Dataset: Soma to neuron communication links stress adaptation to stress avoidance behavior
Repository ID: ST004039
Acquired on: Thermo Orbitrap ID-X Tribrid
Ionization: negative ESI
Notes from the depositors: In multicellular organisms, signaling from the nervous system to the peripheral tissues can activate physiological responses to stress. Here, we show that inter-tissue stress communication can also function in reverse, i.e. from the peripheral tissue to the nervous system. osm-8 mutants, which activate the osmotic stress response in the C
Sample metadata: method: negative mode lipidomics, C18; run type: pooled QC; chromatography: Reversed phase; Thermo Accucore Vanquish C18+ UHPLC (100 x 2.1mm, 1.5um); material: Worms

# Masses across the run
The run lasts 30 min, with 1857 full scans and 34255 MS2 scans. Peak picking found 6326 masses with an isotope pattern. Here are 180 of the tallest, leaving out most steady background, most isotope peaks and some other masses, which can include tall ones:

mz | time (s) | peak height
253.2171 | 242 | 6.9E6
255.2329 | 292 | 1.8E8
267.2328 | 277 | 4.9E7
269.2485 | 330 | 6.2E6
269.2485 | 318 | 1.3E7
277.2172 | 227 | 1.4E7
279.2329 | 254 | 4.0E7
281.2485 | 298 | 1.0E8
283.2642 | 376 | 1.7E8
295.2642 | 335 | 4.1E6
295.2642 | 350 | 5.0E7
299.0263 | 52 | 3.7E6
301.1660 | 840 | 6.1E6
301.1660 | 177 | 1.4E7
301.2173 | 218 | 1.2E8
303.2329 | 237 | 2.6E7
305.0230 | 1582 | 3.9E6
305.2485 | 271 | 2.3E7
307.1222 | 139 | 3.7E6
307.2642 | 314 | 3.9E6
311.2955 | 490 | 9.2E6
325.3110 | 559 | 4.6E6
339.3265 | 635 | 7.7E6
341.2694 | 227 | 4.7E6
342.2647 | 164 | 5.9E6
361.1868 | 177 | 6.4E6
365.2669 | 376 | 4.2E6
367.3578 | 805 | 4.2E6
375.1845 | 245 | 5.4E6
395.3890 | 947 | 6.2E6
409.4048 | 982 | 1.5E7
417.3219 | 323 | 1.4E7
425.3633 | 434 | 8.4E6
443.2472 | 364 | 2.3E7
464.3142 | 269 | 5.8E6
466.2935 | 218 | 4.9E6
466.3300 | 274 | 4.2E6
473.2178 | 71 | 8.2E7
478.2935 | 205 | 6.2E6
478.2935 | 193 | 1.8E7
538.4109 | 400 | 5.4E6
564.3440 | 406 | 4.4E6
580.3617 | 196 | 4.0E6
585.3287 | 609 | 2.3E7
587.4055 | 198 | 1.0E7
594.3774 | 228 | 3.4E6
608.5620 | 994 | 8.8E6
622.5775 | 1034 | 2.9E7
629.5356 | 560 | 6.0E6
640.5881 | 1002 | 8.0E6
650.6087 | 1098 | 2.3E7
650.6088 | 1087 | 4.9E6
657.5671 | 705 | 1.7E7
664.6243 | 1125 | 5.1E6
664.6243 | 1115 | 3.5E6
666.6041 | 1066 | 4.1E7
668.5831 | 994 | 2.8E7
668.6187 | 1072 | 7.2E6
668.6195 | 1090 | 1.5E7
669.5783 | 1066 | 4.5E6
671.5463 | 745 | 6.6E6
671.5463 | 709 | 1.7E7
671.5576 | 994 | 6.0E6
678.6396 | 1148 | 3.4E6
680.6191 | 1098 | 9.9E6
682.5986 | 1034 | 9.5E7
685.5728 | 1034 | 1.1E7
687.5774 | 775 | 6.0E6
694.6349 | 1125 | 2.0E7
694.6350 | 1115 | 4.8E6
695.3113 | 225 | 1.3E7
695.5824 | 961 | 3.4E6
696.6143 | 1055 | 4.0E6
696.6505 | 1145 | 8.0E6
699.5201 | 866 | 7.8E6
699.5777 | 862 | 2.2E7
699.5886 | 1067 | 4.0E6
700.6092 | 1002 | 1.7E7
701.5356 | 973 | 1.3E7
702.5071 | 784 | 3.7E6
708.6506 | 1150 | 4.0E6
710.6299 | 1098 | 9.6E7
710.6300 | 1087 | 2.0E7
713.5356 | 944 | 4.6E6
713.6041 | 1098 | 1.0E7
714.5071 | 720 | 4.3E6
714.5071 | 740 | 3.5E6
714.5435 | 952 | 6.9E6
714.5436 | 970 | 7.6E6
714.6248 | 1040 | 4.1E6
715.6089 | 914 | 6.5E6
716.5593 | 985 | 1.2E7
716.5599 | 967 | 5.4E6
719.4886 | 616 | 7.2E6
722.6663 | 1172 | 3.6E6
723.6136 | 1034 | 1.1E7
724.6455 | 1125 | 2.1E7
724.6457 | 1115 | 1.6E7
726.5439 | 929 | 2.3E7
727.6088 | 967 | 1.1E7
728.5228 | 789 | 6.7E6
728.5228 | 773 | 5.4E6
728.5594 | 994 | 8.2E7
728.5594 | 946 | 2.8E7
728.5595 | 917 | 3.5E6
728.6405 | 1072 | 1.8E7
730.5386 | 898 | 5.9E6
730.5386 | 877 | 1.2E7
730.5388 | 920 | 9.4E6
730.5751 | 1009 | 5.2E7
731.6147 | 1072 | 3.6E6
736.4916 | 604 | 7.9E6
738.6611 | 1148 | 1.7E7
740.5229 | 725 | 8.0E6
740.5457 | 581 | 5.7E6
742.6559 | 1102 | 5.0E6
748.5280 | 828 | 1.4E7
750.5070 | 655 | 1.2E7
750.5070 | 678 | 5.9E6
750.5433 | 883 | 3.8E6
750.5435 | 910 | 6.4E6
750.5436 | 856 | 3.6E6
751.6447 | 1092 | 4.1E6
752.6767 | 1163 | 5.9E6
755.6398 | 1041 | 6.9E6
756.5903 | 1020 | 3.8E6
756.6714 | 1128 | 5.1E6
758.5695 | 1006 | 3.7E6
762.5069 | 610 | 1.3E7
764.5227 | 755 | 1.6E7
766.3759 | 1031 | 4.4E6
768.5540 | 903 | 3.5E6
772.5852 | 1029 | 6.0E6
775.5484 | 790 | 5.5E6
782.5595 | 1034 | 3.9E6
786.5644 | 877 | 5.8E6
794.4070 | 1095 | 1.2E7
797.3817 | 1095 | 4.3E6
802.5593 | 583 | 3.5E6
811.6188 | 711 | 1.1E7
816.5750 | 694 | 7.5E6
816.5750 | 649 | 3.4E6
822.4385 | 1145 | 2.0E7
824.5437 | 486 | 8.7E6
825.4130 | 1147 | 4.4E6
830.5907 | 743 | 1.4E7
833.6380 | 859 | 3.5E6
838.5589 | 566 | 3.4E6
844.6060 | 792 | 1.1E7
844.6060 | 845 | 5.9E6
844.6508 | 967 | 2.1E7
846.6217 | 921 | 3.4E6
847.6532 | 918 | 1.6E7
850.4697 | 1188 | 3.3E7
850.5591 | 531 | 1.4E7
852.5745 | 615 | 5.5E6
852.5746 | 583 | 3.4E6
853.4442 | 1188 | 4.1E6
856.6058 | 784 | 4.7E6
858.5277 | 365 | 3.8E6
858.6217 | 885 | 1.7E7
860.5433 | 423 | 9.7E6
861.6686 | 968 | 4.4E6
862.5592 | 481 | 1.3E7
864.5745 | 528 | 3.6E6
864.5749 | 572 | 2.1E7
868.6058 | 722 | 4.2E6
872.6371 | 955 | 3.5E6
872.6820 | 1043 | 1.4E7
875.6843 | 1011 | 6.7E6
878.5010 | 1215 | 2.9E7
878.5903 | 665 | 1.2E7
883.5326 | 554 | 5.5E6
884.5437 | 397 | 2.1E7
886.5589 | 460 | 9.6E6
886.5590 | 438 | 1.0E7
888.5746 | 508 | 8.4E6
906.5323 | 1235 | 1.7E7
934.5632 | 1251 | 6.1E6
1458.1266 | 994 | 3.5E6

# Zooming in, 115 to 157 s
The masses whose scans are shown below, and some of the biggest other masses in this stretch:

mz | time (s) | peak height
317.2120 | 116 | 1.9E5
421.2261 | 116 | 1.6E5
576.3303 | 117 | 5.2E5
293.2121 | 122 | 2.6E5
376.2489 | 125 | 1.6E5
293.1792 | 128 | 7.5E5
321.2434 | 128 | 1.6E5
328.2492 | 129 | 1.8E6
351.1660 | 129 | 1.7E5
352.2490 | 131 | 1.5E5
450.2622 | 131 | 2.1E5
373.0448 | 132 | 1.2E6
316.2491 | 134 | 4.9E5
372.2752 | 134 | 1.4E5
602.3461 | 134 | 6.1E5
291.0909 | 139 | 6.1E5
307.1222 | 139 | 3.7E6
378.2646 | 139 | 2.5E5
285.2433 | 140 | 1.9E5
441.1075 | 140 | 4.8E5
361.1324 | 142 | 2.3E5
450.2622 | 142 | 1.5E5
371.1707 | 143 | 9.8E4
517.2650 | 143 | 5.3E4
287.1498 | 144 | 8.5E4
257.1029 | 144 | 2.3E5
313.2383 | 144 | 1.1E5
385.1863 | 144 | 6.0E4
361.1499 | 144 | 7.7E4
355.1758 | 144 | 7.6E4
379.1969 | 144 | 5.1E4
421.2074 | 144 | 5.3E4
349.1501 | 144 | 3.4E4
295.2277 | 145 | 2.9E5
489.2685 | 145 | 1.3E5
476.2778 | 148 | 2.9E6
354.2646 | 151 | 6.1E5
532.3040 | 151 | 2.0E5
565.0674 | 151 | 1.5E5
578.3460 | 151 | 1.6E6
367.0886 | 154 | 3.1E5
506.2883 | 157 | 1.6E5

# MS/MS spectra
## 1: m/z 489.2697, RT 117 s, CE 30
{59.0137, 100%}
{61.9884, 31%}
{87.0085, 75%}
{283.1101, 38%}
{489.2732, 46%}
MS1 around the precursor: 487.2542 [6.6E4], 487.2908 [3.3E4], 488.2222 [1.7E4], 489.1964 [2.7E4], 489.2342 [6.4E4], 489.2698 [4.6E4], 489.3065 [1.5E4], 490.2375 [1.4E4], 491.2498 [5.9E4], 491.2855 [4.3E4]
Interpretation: Ion formula probably C24H41O10-. This ion alone may not settle the call. Confidence 0.77. The spectrum may be mixed.
Assigned peaks:
  m/z 59.0137 C2H3O2-
  m/z 87.0085 C3H3O3-
  m/z 489.2732 C24H41O10- precursor

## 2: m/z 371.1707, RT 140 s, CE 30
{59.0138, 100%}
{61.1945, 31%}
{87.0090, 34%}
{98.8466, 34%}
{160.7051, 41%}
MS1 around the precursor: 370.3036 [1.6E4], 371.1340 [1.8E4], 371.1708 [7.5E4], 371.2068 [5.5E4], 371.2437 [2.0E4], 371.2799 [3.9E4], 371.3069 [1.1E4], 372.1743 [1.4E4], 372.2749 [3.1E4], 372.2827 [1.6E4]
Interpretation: Ion formula C18H27O8-; adduct and structure open. Confidence 0.99. The spectrum may be mixed.
Assigned peaks:
  m/z 59.0138 C2H3O2-
  m/z 87.0090 C3H3O3-

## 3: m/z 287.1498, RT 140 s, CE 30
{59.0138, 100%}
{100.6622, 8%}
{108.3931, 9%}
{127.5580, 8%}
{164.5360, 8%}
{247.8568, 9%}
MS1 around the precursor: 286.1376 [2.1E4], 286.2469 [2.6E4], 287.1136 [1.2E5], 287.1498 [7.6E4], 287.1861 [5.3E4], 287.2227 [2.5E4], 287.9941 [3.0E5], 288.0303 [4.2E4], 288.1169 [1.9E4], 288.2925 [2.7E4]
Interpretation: Ion formula C14H23O6-; adduct and structure open. This scan alone may not settle the call. Confidence 0.97. The spectrum may be mixed.
Assigned peaks:
  m/z 59.0138 C2H3O2-

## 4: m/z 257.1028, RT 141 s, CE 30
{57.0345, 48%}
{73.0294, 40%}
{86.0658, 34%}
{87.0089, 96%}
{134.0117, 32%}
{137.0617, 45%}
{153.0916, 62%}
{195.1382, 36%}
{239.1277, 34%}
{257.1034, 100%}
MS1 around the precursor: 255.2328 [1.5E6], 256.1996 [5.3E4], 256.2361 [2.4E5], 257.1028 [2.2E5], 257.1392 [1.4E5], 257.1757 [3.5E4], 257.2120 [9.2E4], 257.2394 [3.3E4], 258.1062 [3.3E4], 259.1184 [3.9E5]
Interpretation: Ion formula probably C12H17O6-. Confidence 0.90. The spectrum may be mixed.
Assigned peaks:
  m/z 57.0345 C3H5O-
  m/z 73.0294 C3H5O2-
  m/z 87.0089 C3H3O3-
  m/z 137.0617 C8H9O2-
  m/z 153.0916 C9H13O2-
  m/z 257.1034 C12H17O6- precursor

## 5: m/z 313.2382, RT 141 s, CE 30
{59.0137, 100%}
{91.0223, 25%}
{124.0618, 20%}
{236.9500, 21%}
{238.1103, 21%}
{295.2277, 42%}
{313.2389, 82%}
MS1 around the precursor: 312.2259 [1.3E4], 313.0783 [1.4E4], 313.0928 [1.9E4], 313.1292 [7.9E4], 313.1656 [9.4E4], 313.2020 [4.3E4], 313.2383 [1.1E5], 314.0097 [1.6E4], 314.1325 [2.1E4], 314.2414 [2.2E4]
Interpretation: Ion formula C18H33O4-; adduct and structure open. This scan alone may not settle the call. Confidence 0.97. The spectrum may be mixed.
Assigned peaks:
  m/z 59.0137 C2H3O2-
  m/z 295.2277 C18H31O3- (H2O lost)
  m/z 313.2389 C18H33O4- precursor

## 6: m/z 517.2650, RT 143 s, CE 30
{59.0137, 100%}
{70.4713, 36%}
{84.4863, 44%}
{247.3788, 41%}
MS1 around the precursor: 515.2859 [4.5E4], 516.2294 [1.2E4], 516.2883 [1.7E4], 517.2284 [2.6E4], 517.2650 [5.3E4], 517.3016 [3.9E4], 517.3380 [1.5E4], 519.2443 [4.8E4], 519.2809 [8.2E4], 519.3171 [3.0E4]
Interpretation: Ion formula probably C25H41O11-. This ion alone may not settle the call. Some main peaks are unassigned, so the spectrum may be mixed. The spectrum may be mixed.

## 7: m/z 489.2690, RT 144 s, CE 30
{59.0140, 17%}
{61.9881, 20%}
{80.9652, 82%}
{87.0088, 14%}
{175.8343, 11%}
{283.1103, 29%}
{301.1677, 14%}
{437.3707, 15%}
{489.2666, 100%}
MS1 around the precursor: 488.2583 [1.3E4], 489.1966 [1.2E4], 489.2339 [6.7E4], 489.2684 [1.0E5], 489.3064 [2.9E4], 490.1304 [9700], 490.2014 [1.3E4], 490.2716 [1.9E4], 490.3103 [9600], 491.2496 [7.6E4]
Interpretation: No annotation. The spectrum may be mixed.

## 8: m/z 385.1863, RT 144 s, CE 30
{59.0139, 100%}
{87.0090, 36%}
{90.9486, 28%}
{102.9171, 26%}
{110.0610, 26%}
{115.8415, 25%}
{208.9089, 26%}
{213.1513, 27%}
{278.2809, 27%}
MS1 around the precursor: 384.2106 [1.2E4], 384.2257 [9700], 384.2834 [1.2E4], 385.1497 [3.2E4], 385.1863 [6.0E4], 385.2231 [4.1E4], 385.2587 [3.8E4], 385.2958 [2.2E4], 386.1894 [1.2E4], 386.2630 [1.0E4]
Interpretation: Ion formula probably C19H29O8-. The spectrum may be mixed.

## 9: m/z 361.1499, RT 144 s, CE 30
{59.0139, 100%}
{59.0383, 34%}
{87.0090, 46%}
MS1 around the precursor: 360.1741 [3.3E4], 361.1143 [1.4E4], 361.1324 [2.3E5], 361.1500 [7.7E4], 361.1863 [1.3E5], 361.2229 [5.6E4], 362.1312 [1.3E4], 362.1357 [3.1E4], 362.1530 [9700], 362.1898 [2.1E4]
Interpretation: Ion formula probably C16H25O9-. Confidence 0.84. The spectrum may be mixed.
Assigned peaks:
  m/z 59.0139 C2H3O2-
  m/z 87.0090 C3H3O3-

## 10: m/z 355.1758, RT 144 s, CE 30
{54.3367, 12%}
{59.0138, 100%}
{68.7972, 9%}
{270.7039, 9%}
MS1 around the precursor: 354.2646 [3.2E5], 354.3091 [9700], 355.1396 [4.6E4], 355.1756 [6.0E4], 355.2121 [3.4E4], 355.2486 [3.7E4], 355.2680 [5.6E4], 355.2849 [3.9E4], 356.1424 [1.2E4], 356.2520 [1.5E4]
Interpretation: Ion formula probably C18H27O7-. This scan alone may not settle the call. Confidence 0.88. The spectrum may be mixed.
Assigned peaks:
  m/z 59.0138 C2H3O2-

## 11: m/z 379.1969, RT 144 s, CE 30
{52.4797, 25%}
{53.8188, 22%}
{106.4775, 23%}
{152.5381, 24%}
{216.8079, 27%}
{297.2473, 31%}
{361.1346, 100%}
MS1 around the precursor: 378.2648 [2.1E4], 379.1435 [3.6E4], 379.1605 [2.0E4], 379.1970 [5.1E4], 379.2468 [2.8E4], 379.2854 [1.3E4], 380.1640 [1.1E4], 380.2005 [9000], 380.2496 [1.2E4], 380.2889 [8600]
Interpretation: Ion formula C17H31O9-; adduct and structure open. This ion alone may not settle the call. Some main peaks are unassigned, so the spectrum may be mixed. The spectrum may be mixed.

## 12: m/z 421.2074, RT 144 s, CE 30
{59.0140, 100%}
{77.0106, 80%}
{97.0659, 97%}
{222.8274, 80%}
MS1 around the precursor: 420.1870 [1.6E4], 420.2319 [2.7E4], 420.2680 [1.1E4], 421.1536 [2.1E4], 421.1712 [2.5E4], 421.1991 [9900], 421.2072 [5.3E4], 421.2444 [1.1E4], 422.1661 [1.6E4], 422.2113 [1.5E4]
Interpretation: Ion formula probably C19H33O10-. Confidence 0.64. The spectrum may be mixed.
Assigned peaks:
  m/z 59.0140 C2H3O2-
  m/z 97.0659 C6H9O-

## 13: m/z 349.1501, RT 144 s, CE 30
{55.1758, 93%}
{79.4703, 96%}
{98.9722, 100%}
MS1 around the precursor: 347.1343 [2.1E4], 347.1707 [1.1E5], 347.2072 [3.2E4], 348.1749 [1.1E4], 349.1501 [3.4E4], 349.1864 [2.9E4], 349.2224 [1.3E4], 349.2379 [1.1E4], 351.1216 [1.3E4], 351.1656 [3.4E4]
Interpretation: Ion formula probably C15H25O9-. This scan alone may not settle the call. Some main peaks are unassigned, so the spectrum may be mixed. The spectrum may be mixed.

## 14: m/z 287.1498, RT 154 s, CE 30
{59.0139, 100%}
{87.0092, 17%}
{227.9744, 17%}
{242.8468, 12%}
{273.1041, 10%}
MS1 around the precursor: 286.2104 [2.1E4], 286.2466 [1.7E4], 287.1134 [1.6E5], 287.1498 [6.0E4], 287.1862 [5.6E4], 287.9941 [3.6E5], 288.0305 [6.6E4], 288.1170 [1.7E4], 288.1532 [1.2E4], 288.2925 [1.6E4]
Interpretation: Ion formula probably C14H23O6-. Confidence 0.62. The spectrum may be mixed.
Assigned peaks:
  m/z 59.0139 C2H3O2-
  m/z 87.0092 C3H3O3-

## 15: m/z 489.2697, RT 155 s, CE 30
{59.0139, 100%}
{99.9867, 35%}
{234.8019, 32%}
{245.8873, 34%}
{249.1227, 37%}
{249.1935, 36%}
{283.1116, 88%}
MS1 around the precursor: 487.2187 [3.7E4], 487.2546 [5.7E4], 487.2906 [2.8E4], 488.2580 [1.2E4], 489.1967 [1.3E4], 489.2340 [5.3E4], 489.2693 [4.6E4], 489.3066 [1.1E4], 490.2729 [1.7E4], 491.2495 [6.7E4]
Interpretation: Ion formula probably C24H41O10-. This ion alone may not settle the call. Some main peaks are unassigned, so the spectrum may be mixed. The spectrum may be mixed.

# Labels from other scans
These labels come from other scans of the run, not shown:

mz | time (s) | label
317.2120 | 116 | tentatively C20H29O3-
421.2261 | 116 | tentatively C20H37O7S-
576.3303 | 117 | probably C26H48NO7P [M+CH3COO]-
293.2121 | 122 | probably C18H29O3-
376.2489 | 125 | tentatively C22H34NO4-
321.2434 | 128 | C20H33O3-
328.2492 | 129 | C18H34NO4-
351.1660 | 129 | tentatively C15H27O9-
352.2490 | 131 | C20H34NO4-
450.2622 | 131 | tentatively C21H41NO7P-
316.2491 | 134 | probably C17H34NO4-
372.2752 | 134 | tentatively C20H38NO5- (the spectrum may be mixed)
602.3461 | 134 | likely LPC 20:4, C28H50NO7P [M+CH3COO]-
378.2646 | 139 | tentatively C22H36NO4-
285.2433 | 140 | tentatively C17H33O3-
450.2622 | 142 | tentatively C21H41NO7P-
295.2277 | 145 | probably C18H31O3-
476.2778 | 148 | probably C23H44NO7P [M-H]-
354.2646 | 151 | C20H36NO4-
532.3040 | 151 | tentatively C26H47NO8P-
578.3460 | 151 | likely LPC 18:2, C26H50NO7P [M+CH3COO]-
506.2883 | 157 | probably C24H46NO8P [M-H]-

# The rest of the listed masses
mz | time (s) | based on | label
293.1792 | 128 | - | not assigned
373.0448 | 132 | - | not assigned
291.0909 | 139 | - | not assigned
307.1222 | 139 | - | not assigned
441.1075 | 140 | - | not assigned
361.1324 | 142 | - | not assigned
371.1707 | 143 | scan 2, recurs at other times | C18H27O8- (the spectrum may be mixed) (perhaps background, or a peak's tail)
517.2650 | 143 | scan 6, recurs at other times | tentatively C25H41O11- (the spectrum may be mixed) (perhaps background, or a peak's tail)
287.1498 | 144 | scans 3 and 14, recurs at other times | probably C14H23O6- (the spectrum may be mixed) (perhaps background, or a peak's tail)
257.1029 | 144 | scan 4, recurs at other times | tentatively C12H17O6- (the spectrum may be mixed) (perhaps background, or a peak's tail)
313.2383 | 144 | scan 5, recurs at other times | probably C18H33O4- (the spectrum may be mixed) (perhaps background, or a peak's tail)
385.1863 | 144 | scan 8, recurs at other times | tentatively C19H29O8- (the spectrum may be mixed) (perhaps background, or a peak's tail)
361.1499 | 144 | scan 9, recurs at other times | tentatively C16H25O9- (the spectrum may be mixed) (perhaps background, or a peak's tail)
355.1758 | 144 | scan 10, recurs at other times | tentatively C18H27O7- (the spectrum may be mixed) (perhaps background, or a peak's tail)
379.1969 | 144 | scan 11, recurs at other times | probably C17H31O9- (the spectrum may be mixed) (perhaps background, or a peak's tail)
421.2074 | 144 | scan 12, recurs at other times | tentatively C19H33O10- (the spectrum may be mixed) (perhaps background, or a peak's tail)
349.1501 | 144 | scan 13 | tentatively C15H25O9- (the spectrum may be mixed)
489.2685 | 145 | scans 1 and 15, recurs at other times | tentatively C24H41O10- (the spectrum may be mixed) (perhaps background, or a peak's tail)
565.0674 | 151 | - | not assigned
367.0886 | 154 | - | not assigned